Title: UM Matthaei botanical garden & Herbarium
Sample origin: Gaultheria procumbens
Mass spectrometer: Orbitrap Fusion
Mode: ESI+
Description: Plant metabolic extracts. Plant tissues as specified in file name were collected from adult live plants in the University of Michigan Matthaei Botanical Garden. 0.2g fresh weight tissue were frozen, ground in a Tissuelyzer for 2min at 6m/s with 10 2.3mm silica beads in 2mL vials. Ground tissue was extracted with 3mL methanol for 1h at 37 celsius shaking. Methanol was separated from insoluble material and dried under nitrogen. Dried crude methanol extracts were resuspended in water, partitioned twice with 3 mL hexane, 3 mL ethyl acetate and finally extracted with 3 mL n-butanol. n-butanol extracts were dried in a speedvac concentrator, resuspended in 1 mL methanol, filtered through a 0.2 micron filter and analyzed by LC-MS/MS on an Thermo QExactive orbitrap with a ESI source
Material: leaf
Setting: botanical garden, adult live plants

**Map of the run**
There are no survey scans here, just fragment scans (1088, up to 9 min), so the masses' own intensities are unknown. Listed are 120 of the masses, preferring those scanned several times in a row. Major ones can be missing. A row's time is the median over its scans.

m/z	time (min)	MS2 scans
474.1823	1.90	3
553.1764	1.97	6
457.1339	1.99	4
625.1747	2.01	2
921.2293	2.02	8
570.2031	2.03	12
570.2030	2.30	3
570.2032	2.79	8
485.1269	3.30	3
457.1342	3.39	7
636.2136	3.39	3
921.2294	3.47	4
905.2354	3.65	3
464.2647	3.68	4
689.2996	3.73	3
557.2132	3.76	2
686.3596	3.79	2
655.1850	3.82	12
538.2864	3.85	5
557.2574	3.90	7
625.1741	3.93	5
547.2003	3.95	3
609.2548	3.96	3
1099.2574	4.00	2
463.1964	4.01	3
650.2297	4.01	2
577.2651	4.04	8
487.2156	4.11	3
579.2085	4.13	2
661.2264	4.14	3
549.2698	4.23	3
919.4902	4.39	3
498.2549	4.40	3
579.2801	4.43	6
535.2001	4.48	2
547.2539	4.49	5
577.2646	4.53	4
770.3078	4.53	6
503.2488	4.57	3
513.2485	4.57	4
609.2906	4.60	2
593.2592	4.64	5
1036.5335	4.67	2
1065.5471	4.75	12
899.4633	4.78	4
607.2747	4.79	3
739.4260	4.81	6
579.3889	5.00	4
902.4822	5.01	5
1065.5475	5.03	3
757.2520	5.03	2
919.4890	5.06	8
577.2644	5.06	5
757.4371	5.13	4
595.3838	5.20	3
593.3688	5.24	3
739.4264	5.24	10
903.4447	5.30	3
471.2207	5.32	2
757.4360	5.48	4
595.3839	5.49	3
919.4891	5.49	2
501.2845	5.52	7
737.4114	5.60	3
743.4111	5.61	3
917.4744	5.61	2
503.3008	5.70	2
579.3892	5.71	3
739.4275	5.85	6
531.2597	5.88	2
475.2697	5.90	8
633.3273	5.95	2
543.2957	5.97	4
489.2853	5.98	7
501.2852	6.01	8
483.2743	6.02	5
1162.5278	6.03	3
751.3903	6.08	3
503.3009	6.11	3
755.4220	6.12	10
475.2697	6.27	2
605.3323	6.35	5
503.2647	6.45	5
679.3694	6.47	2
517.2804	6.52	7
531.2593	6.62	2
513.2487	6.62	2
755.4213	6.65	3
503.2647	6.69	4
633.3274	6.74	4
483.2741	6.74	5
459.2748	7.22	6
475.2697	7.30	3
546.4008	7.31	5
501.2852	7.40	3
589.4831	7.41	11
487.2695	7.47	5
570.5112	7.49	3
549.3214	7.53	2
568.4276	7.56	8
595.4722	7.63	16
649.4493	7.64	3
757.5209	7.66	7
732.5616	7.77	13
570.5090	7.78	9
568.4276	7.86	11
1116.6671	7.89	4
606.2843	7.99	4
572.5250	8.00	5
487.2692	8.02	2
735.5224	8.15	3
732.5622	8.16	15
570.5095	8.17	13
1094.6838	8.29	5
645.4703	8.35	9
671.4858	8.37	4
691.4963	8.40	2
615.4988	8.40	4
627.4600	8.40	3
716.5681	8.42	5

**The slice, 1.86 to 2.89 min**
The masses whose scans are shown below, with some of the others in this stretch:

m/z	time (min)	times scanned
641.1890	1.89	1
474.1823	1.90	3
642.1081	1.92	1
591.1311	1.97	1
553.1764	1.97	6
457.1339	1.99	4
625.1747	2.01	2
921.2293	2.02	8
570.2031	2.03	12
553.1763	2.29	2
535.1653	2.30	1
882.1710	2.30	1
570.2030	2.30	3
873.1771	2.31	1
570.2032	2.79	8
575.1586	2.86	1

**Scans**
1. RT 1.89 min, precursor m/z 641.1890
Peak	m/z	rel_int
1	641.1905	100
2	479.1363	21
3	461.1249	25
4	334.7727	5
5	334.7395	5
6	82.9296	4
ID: Tentative formulas, best first: C32H33O14+ 0.10. Neutral losses: C6H10O5 to 479.1363, C6H12O6 to 461.1249.

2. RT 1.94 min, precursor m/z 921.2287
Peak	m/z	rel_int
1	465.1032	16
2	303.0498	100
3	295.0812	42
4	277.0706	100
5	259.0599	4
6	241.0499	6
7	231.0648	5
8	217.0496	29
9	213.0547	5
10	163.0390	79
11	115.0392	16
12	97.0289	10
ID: Tentatively O=C(C=Cc1ccc(O)c(O)c1)OC1C(OC2C(Oc3c(-c4ccc(O)c(O)c4)oc4cc(OC5OC(CO)C(O)C(O)C5O)cc(O)c4c3=O)OC(CO)C(O)C2O)OCC(O)C1O or a related isomer (C41H44O24, [M+H]+). Likely class: Flavonoids.
Candidates for C41H44O24 [M+H]+, with the chance of each: O=C(C=Cc1ccc(O)c(O)c1)OC1C(OC2C(Oc3c(-c4ccc(O)c(O)c4)oc4cc(OC5OC(CO)C(O)C(O)C5O)cc(O)c4c3=O)OC(CO)C(O)C2O)OCC(O)C1O: 43% | none of these: 57%
Peak assignments: 97.0289 C5H5O2+ | 115.0392 C5H7O3+ | 163.0390 C9H7O3+ | 213.0547 C13H9O3+ | 217.0496 C12H9O4+ | 231.0648 C13H11O4+ | 241.0499 C14H9O4+ | 259.0599 C14H11O5+ | 277.0706 C14H13O6+ | 295.0812 C14H15O7+ | 303.0498 C15H11O7+ | 465.1032 C21H21O12+

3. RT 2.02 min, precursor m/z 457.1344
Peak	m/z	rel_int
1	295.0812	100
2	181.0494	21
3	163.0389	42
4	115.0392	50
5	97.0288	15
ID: Composition C20H25O12+; not identified further.
Peak assignments: 97.0288 C5H5O2+ | 115.0392 C5H7O3+ | 163.0389 C9H7O3+ | 181.0494 C9H9O4+ | 295.0812 C14H15O7+

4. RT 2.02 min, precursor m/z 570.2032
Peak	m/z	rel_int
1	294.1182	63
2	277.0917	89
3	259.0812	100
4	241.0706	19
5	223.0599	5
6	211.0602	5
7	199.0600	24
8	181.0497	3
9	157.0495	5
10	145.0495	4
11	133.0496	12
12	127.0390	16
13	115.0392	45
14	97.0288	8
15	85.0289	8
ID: Composition C22H36NO16+; not identified further.
Peak assignments: 85.0289 C4H5O2+ | 97.0288 C5H5O2+ | 115.0392 C5H7O3+ | 127.0390 C6H7O3+ | 133.0496 C5H9O4+ | 157.0495 C7H9O4+ | 199.0600 C9H11O5+ | 211.0602 C10H11O5+ | 223.0599 C11H11O5+ | 241.0706 C11H13O6+ | 259.0812 C11H15O7+ | 277.0917 C11H17O8+ | 294.1182 C11H20NO8+

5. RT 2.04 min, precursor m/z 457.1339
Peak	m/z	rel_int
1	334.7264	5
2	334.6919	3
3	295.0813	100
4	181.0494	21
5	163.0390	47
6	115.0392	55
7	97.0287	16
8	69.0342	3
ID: Composition C20H25O12+; not identified further.
Peak assignments: 97.0287 C5H5O2+ | 115.0392 C5H7O3+ | 163.0390 C9H7O3+ | 181.0494 C9H9O4+ | 295.0813 C14H15O7+

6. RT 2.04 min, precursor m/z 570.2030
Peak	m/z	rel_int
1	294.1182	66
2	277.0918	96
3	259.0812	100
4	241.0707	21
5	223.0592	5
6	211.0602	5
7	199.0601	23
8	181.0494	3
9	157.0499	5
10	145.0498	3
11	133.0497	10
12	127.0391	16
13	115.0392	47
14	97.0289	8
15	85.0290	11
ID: Composition C22H36NO16+; not identified further.
Peak assignments: 85.0290 C4H5O2+ | 97.0289 C5H5O2+ | 115.0392 C5H7O3+ | 127.0391 C6H7O3+ | 133.0497 C5H9O4+ | 157.0499 C7H9O4+ | 199.0601 C9H11O5+ | 211.0602 C10H11O5+ | 223.0592 C11H11O5+ | 241.0707 C11H13O6+ | 259.0812 C11H15O7+ | 277.0918 C11H17O8+ | 294.1182 C11H20NO8+

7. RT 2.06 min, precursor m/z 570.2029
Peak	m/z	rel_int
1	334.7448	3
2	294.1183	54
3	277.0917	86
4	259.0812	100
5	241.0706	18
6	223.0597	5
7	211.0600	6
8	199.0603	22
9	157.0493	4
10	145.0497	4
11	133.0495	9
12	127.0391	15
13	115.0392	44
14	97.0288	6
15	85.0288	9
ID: Composition C22H36NO16+; not identified further.
Peak assignments: 85.0288 C4H5O2+ | 97.0288 C5H5O2+ | 115.0392 C5H7O3+ | 127.0391 C6H7O3+ | 133.0495 C5H9O4+ | 145.0497 C6H9O4+ | 157.0493 C7H9O4+ | 199.0603 C9H11O5+ | 211.0600 C10H11O5+ | 223.0597 C11H11O5+ | 241.0706 C11H13O6+ | 259.0812 C11H15O7+ | 277.0917 C11H17O8+ | 294.1183 C11H20NO8+

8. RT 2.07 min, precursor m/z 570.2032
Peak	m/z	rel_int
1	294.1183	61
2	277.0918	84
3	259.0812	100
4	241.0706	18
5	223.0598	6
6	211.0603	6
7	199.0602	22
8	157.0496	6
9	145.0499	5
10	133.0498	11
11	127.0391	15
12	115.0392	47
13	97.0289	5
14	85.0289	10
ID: Composition C22H36NO16+; not identified further.
Peak assignments: 85.0289 C4H5O2+ | 97.0289 C5H5O2+ | 115.0392 C5H7O3+ | 127.0391 C6H7O3+ | 133.0498 C5H9O4+ | 145.0499 C6H9O4+ | 157.0496 C7H9O4+ | 199.0602 C9H11O5+ | 211.0603 C10H11O5+ | 223.0598 C11H11O5+ | 241.0706 C11H13O6+ | 259.0812 C11H15O7+ | 277.0918 C11H17O8+ | 294.1183 C11H20NO8+

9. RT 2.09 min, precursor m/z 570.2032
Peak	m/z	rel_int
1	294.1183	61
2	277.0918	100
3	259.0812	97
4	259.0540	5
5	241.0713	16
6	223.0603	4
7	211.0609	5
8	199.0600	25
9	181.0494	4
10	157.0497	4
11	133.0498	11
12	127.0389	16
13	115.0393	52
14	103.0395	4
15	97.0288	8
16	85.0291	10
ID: Composition C22H36NO16+; not identified further.
Peak assignments: 85.0291 C4H5O2+ | 97.0288 C5H5O2+ | 103.0395 C4H7O3+ | 115.0393 C5H7O3+ | 127.0389 C6H7O3+ | 133.0498 C5H9O4+ | 199.0600 C9H11O5+ | 211.0609 C10H11O5+ | 223.0603 C11H11O5+ | 241.0713 C11H13O6+ | 259.0812 C11H15O7+ | 277.0918 C11H17O8+ | 294.1183 C11H20NO8+

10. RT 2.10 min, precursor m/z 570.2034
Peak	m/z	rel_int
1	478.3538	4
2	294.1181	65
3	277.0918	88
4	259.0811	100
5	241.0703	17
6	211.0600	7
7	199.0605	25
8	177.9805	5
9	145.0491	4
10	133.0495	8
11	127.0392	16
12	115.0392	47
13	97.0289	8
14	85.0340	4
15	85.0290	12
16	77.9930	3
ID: Composition C22H36NO16+; not identified further.
Peak assignments: 85.0290 C4H5O2+ | 97.0289 C5H5O2+ | 115.0392 C5H7O3+ | 127.0392 C6H7O3+ | 133.0495 C5H9O4+ | 145.0491 C6H9O4+ | 199.0605 C9H11O5+ | 211.0600 C10H11O5+ | 241.0703 C11H13O6+ | 259.0811 C11H15O7+ | 277.0918 C11H17O8+ | 294.1181 C11H20NO8+

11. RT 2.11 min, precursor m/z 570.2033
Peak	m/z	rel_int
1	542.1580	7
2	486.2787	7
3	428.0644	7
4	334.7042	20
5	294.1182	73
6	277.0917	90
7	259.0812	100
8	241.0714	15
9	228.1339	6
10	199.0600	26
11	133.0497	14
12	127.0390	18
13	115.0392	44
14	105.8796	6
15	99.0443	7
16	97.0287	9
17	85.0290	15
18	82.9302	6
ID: Composition C22H36NO16+; not identified further.
Peak assignments: 85.0290 C4H5O2+ | 97.0287 C5H5O2+ | 99.0443 C5H7O2+ | 115.0392 C5H7O3+ | 127.0390 C6H7O3+ | 133.0497 C5H9O4+ | 199.0600 C9H11O5+ | 241.0714 C11H13O6+ | 259.0812 C11H15O7+ | 277.0917 C11H17O8+ | 294.1182 C11H20NO8+

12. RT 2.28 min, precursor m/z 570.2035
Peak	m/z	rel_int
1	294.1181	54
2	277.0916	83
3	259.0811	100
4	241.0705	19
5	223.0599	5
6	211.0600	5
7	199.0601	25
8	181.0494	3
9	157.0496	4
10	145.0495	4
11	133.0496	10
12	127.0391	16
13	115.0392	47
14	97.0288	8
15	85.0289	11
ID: Composition C22H36NO16+; not identified further.
Peak assignments: 85.0289 C4H5O2+ | 97.0288 C5H5O2+ | 115.0392 C5H7O3+ | 127.0391 C6H7O3+ | 133.0496 C5H9O4+ | 157.0496 C7H9O4+ | 199.0601 C9H11O5+ | 211.0600 C10H11O5+ | 223.0599 C11H11O5+ | 241.0705 C11H13O6+ | 259.0811 C11H15O7+ | 277.0916 C11H17O8+ | 294.1181 C11H20NO8+

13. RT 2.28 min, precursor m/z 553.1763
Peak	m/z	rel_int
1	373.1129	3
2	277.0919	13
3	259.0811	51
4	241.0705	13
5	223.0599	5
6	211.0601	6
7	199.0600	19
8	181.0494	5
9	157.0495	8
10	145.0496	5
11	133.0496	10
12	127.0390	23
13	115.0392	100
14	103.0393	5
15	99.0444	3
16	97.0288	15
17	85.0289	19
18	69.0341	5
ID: Ion formula probably C22H33O16+.
Peak assignments: 69.0341 C4H5O+ | 85.0289 C4H5O2+ | 97.0288 C5H5O2+ | 103.0393 C4H7O3+ | 115.0392 C5H7O3+ | 127.0390 C6H7O3+ | 133.0496 C5H9O4+ | 145.0496 C6H9O4+ | 157.0495 C7H9O4+ | 181.0494 C9H9O4+ | 199.0600 C9H11O5+ | 211.0601 C10H11O5+ | 223.0599 C11H11O5+ | 241.0705 C11H13O6+ | 259.0811 C11H15O7+ | 277.0919 C11H17O8+

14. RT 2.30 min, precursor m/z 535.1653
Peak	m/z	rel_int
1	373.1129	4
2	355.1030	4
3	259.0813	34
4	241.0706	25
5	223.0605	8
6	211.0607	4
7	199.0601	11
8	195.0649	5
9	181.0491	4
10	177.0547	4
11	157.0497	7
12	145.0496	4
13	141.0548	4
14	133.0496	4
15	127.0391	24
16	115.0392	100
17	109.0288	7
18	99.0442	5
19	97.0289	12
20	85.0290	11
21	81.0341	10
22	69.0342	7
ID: Ion formula probably C22H31O15+. This ion alone may not settle the call.
Peak assignments: 69.0342 C4H5O+ | 81.0341 C5H5O+ | 85.0290 C4H5O2+ | 97.0289 C5H5O2+ | 99.0442 C5H7O2+ | 109.0288 C6H5O2+ | 115.0392 C5H7O3+ | 127.0391 C6H7O3+ | 145.0496 C6H9O4+ | 157.0497 C7H9O4+ | 195.0649 C10H11O4+ | 199.0601 C9H11O5+ | 211.0607 C10H11O5+ | 223.0605 C11H11O5+ | 241.0706 C11H13O6+ | 259.0813 C11H15O7+

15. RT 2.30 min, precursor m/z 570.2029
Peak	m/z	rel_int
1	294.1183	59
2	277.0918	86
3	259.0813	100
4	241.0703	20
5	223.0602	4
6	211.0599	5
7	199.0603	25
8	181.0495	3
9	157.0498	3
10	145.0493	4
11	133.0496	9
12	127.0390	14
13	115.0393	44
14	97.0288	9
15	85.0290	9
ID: Composition C22H36NO16+; not identified further.
Peak assignments: 85.0290 C4H5O2+ | 97.0288 C5H5O2+ | 115.0393 C5H7O3+ | 127.0390 C6H7O3+ | 133.0496 C5H9O4+ | 199.0603 C9H11O5+ | 211.0599 C10H11O5+ | 241.0703 C11H13O6+ | 259.0813 C11H15O7+ | 277.0918 C11H17O8+ | 294.1183 C11H20NO8+

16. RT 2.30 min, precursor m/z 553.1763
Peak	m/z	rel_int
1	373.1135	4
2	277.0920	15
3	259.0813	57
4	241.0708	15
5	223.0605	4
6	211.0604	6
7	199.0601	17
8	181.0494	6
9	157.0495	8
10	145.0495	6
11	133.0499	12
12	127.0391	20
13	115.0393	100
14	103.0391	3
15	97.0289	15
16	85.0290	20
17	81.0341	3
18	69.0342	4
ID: Ion formula probably C22H33O16+.
Peak assignments: 69.0342 C4H5O+ | 85.0290 C4H5O2+ | 97.0289 C5H5O2+ | 115.0393 C5H7O3+ | 127.0391 C6H7O3+ | 133.0499 C5H9O4+ | 145.0495 C6H9O4+ | 157.0495 C7H9O4+ | 181.0494 C9H9O4+ | 199.0601 C9H11O5+ | 211.0604 C10H11O5+ | 241.0708 C11H13O6+ | 259.0813 C11H15O7+ | 277.0920 C11H17O8+

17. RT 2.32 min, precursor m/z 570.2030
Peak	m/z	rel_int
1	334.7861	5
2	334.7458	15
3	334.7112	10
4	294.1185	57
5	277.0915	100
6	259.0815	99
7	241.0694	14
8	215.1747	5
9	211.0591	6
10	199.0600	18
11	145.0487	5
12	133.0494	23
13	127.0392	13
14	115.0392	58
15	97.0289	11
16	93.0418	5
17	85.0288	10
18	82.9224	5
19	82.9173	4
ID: Composition C22H36NO16+; not identified further.
Peak assignments: 85.0288 C4H5O2+ | 97.0289 C5H5O2+ | 115.0392 C5H7O3+ | 127.0392 C6H7O3+ | 133.0494 C5H9O4+ | 145.0487 C6H9O4+ | 199.0600 C9H11O5+ | 259.0815 C11H15O7+ | 277.0915 C11H17O8+ | 294.1185 C11H20NO8+

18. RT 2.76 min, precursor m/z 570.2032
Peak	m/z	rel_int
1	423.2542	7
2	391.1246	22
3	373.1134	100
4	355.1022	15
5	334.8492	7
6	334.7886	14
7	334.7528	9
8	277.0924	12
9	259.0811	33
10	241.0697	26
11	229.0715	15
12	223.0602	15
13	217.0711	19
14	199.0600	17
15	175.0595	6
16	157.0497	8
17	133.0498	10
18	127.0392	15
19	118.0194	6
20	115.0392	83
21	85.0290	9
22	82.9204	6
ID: Ion C22H36NO16+, likely [M+NH4]+ of C22H32O16; structure open.
Candidates for C22H32O16 [M+NH4]+, with the chance of each: O=C1CCC(=O)OCC2OC(OCC(=O)CCC(=O)OCC3OC(OC1)C(O)C(O)C3O)C(O)C(O)C2O: 13% | none of these: 87%
Peak assignments: 85.0290 C4H5O2+ | 115.0392 C5H7O3+ | 127.0392 C6H7O3+ | 133.0498 C5H9O4+ | 157.0497 C7H9O4+ | 175.0595 C7H11O5+ | 199.0600 C9H11O5+ | 217.0711 C9H13O6+ | 223.0602 C11H11O5+ | 229.0715 C10H13O6+ | 241.0697 C11H13O6+ | 259.0811 C11H15O7+ | 277.0924 C11H17O8+ | 373.1134 C16H21O10+ | 391.1246 C16H23O11+

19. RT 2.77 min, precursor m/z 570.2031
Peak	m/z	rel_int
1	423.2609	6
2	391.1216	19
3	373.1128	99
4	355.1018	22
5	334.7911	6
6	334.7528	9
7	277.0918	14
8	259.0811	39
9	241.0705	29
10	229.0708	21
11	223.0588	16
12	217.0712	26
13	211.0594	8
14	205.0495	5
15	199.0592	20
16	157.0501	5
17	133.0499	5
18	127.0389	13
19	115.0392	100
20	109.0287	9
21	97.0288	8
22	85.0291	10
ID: Ion C22H36NO16+, likely [M+NH4]+ of C22H32O16; structure open.
Candidates for C22H32O16 [M+NH4]+, with the chance of each: O=C1CCC(=O)OCC2OC(OCC(=O)CCC(=O)OCC3OC(OC1)C(O)C(O)C3O)C(O)C(O)C2O: 14% | none of these: 86%
Peak assignments: 85.0291 C4H5O2+ | 97.0288 C5H5O2+ | 109.0287 C6H5O2+ | 115.0392 C5H7O3+ | 127.0389 C6H7O3+ | 133.0499 C5H9O4+ | 157.0501 C7H9O4+ | 205.0495 C11H9O4+ | 211.0594 C10H11O5+ | 217.0712 C9H13O6+ | 229.0708 C10H13O6+ | 241.0705 C11H13O6+ | 259.0811 C11H15O7+ | 277.0918 C11H17O8+ | 373.1128 C16H21O10+

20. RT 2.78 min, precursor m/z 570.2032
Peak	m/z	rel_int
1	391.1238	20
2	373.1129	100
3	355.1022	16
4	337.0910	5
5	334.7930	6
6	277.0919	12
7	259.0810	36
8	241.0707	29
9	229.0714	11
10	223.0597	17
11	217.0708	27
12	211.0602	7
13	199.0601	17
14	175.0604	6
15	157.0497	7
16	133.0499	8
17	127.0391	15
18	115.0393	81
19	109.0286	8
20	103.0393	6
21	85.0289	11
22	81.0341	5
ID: Composition C22H36NO16+; not identified further.
Peak assignments: 81.0341 C5H5O+ | 85.0289 C4H5O2+ | 103.0393 C4H7O3+ | 109.0286 C6H5O2+ | 115.0393 C5H7O3+ | 127.0391 C6H7O3+ | 133.0499 C5H9O4+ | 157.0497 C7H9O4+ | 175.0604 C7H11O5+ | 199.0601 C9H11O5+ | 211.0602 C10H11O5+ | 217.0708 C9H13O6+ | 223.0597 C11H11O5+ | 229.0714 C10H13O6+ | 241.0707 C11H13O6+ | 259.0810 C11H15O7+ | 277.0919 C11H17O8+ | 373.1129 C16H21O10+ | 391.1238 C16H23O11+

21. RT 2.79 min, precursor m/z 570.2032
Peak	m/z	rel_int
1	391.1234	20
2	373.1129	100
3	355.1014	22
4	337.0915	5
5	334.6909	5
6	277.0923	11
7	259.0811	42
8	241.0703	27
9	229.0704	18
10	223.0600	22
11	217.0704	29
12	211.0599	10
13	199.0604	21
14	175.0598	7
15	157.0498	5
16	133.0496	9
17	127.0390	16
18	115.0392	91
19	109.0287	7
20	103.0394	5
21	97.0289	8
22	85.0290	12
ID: Composition C22H36NO16+; not identified further.
Peak assignments: 85.0290 C4H5O2+ | 97.0289 C5H5O2+ | 103.0394 C4H7O3+ | 109.0287 C6H5O2+ | 115.0392 C5H7O3+ | 127.0390 C6H7O3+ | 133.0496 C5H9O4+ | 157.0498 C7H9O4+ | 175.0598 C7H11O5+ | 199.0604 C9H11O5+ | 211.0599 C10H11O5+ | 217.0704 C9H13O6+ | 223.0600 C11H11O5+ | 229.0704 C10H13O6+ | 241.0703 C11H13O6+ | 259.0811 C11H15O7+ | 277.0923 C11H17O8+ | 373.1129 C16H21O10+ | 391.1234 C16H23O11+

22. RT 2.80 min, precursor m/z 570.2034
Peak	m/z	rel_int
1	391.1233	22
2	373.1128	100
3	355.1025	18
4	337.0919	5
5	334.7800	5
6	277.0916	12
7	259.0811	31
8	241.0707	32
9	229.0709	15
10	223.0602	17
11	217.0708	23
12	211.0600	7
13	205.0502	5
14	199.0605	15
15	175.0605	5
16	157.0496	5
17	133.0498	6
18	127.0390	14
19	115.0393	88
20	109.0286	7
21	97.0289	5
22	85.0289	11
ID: Composition C22H36NO16+; not identified further.
Peak assignments: 85.0289 C4H5O2+ | 97.0289 C5H5O2+ | 109.0286 C6H5O2+ | 115.0393 C5H7O3+ | 127.0390 C6H7O3+ | 133.0498 C5H9O4+ | 157.0496 C7H9O4+ | 175.0605 C7H11O5+ | 199.0605 C9H11O5+ | 205.0502 C11H9O4+ | 211.0600 C10H11O5+ | 217.0708 C9H13O6+ | 223.0602 C11H11O5+ | 229.0709 C10H13O6+ | 241.0707 C11H13O6+ | 259.0811 C11H15O7+ | 277.0916 C11H17O8+ | 373.1128 C16H21O10+ | 391.1233 C16H23O11+

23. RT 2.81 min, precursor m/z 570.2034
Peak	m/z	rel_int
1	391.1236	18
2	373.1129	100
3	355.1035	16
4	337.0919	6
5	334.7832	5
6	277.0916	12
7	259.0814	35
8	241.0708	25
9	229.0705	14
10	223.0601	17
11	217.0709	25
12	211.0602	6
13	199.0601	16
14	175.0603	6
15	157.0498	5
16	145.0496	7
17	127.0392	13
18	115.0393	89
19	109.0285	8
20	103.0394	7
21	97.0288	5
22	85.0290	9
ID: Composition C22H36NO16+; not identified further.
Peak assignments: 85.0290 C4H5O2+ | 97.0288 C5H5O2+ | 103.0394 C4H7O3+ | 109.0285 C6H5O2+ | 115.0393 C5H7O3+ | 127.0392 C6H7O3+ | 145.0496 C6H9O4+ | 157.0498 C7H9O4+ | 175.0603 C7H11O5+ | 199.0601 C9H11O5+ | 211.0602 C10H11O5+ | 217.0709 C9H13O6+ | 223.0601 C11H11O5+ | 229.0705 C10H13O6+ | 241.0708 C11H13O6+ | 259.0814 C11H15O7+ | 277.0916 C11H17O8+ | 373.1129 C16H21O10+ | 391.1236 C16H23O11+

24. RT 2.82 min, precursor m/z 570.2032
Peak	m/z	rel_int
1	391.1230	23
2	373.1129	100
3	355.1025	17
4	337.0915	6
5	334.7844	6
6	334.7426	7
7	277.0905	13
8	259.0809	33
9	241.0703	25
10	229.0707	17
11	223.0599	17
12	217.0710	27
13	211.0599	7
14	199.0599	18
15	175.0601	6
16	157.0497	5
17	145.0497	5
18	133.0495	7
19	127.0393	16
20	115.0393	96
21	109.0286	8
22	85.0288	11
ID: Ion C22H36NO16+, likely [M+NH4]+ of C22H32O16; structure open.
Candidates for C22H32O16 [M+NH4]+, with the chance of each: O=C1CCC(=O)OCC2OC(OCC(=O)CCC(=O)OCC3OC(OC1)C(O)C(O)C3O)C(O)C(O)C2O: 14% | none of these: 86%
Peak assignments: 85.0288 C4H5O2+ | 109.0286 C6H5O2+ | 115.0393 C5H7O3+ | 127.0393 C6H7O3+ | 133.0495 C5H9O4+ | 145.0497 C6H9O4+ | 157.0497 C7H9O4+ | 175.0601 C7H11O5+ | 199.0599 C9H11O5+ | 211.0599 C10H11O5+ | 217.0710 C9H13O6+ | 223.0599 C11H11O5+ | 229.0707 C10H13O6+ | 241.0703 C11H13O6+ | 259.0809 C11H15O7+ | 373.1129 C16H21O10+ | 391.1230 C16H23O11+

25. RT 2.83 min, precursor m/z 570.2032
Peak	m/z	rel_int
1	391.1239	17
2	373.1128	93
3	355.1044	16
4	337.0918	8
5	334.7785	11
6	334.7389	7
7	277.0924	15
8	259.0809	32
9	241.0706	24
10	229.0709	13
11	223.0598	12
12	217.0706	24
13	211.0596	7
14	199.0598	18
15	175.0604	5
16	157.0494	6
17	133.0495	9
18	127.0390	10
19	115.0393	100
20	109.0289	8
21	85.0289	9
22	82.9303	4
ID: Composition C22H36NO16+; not identified further.
Peak assignments: 85.0289 C4H5O2+ | 109.0289 C6H5O2+ | 115.0393 C5H7O3+ | 127.0390 C6H7O3+ | 133.0495 C5H9O4+ | 157.0494 C7H9O4+ | 175.0604 C7H11O5+ | 199.0598 C9H11O5+ | 211.0596 C10H11O5+ | 217.0706 C9H13O6+ | 223.0598 C11H11O5+ | 229.0709 C10H13O6+ | 241.0706 C11H13O6+ | 259.0809 C11H15O7+ | 277.0924 C11H17O8+ | 373.1128 C16H21O10+ | 391.1239 C16H23O11+

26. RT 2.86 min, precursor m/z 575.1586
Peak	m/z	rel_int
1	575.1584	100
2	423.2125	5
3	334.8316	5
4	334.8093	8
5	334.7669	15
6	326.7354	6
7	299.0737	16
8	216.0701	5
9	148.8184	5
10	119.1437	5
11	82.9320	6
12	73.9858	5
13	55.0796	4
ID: Comes out with scan 18, and together they fit one molecule, C22H32O16, as [M+NH4]+ there and [M+Na]+ here. That would make the ion C22H32NaO16+.

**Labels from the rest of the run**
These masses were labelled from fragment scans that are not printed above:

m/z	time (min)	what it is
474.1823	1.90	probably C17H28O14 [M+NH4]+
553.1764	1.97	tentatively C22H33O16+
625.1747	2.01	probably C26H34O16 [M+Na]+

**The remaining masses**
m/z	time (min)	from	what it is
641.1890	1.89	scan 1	no label
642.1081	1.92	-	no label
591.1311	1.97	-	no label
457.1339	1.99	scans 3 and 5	C20H25O12+
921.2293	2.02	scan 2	tentatively O=C(C=Cc1ccc(O)c(O)c1)OC1C(OC2C(Oc3c(-c4ccc(O)c(O)c4)oc4cc(OC5OC(CO)C(O)C(O)C5O)cc(O)c4c3=O)OC(CO)C(O)C2O)OCC(O)C1O or an isomer, C41H44O24 [M+H]+
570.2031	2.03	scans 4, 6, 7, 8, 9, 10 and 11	C22H36NO16+
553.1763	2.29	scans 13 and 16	tentatively C22H33O16+
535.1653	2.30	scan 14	tentatively C22H31O15+
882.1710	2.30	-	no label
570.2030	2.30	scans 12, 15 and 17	C22H36NO16+
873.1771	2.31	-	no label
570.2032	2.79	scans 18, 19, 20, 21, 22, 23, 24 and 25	probably C22H32O16 [M+NH4]+
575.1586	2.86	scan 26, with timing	probably [M+Na]+ of the molecule that gives 570.2032 (C22H32O16)

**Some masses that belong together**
- At 2.79 min, 2 masses probably come from one molecule, C22H32O16: 570.2032 [M+NH4]+ and 575.1586 [M+Na]+.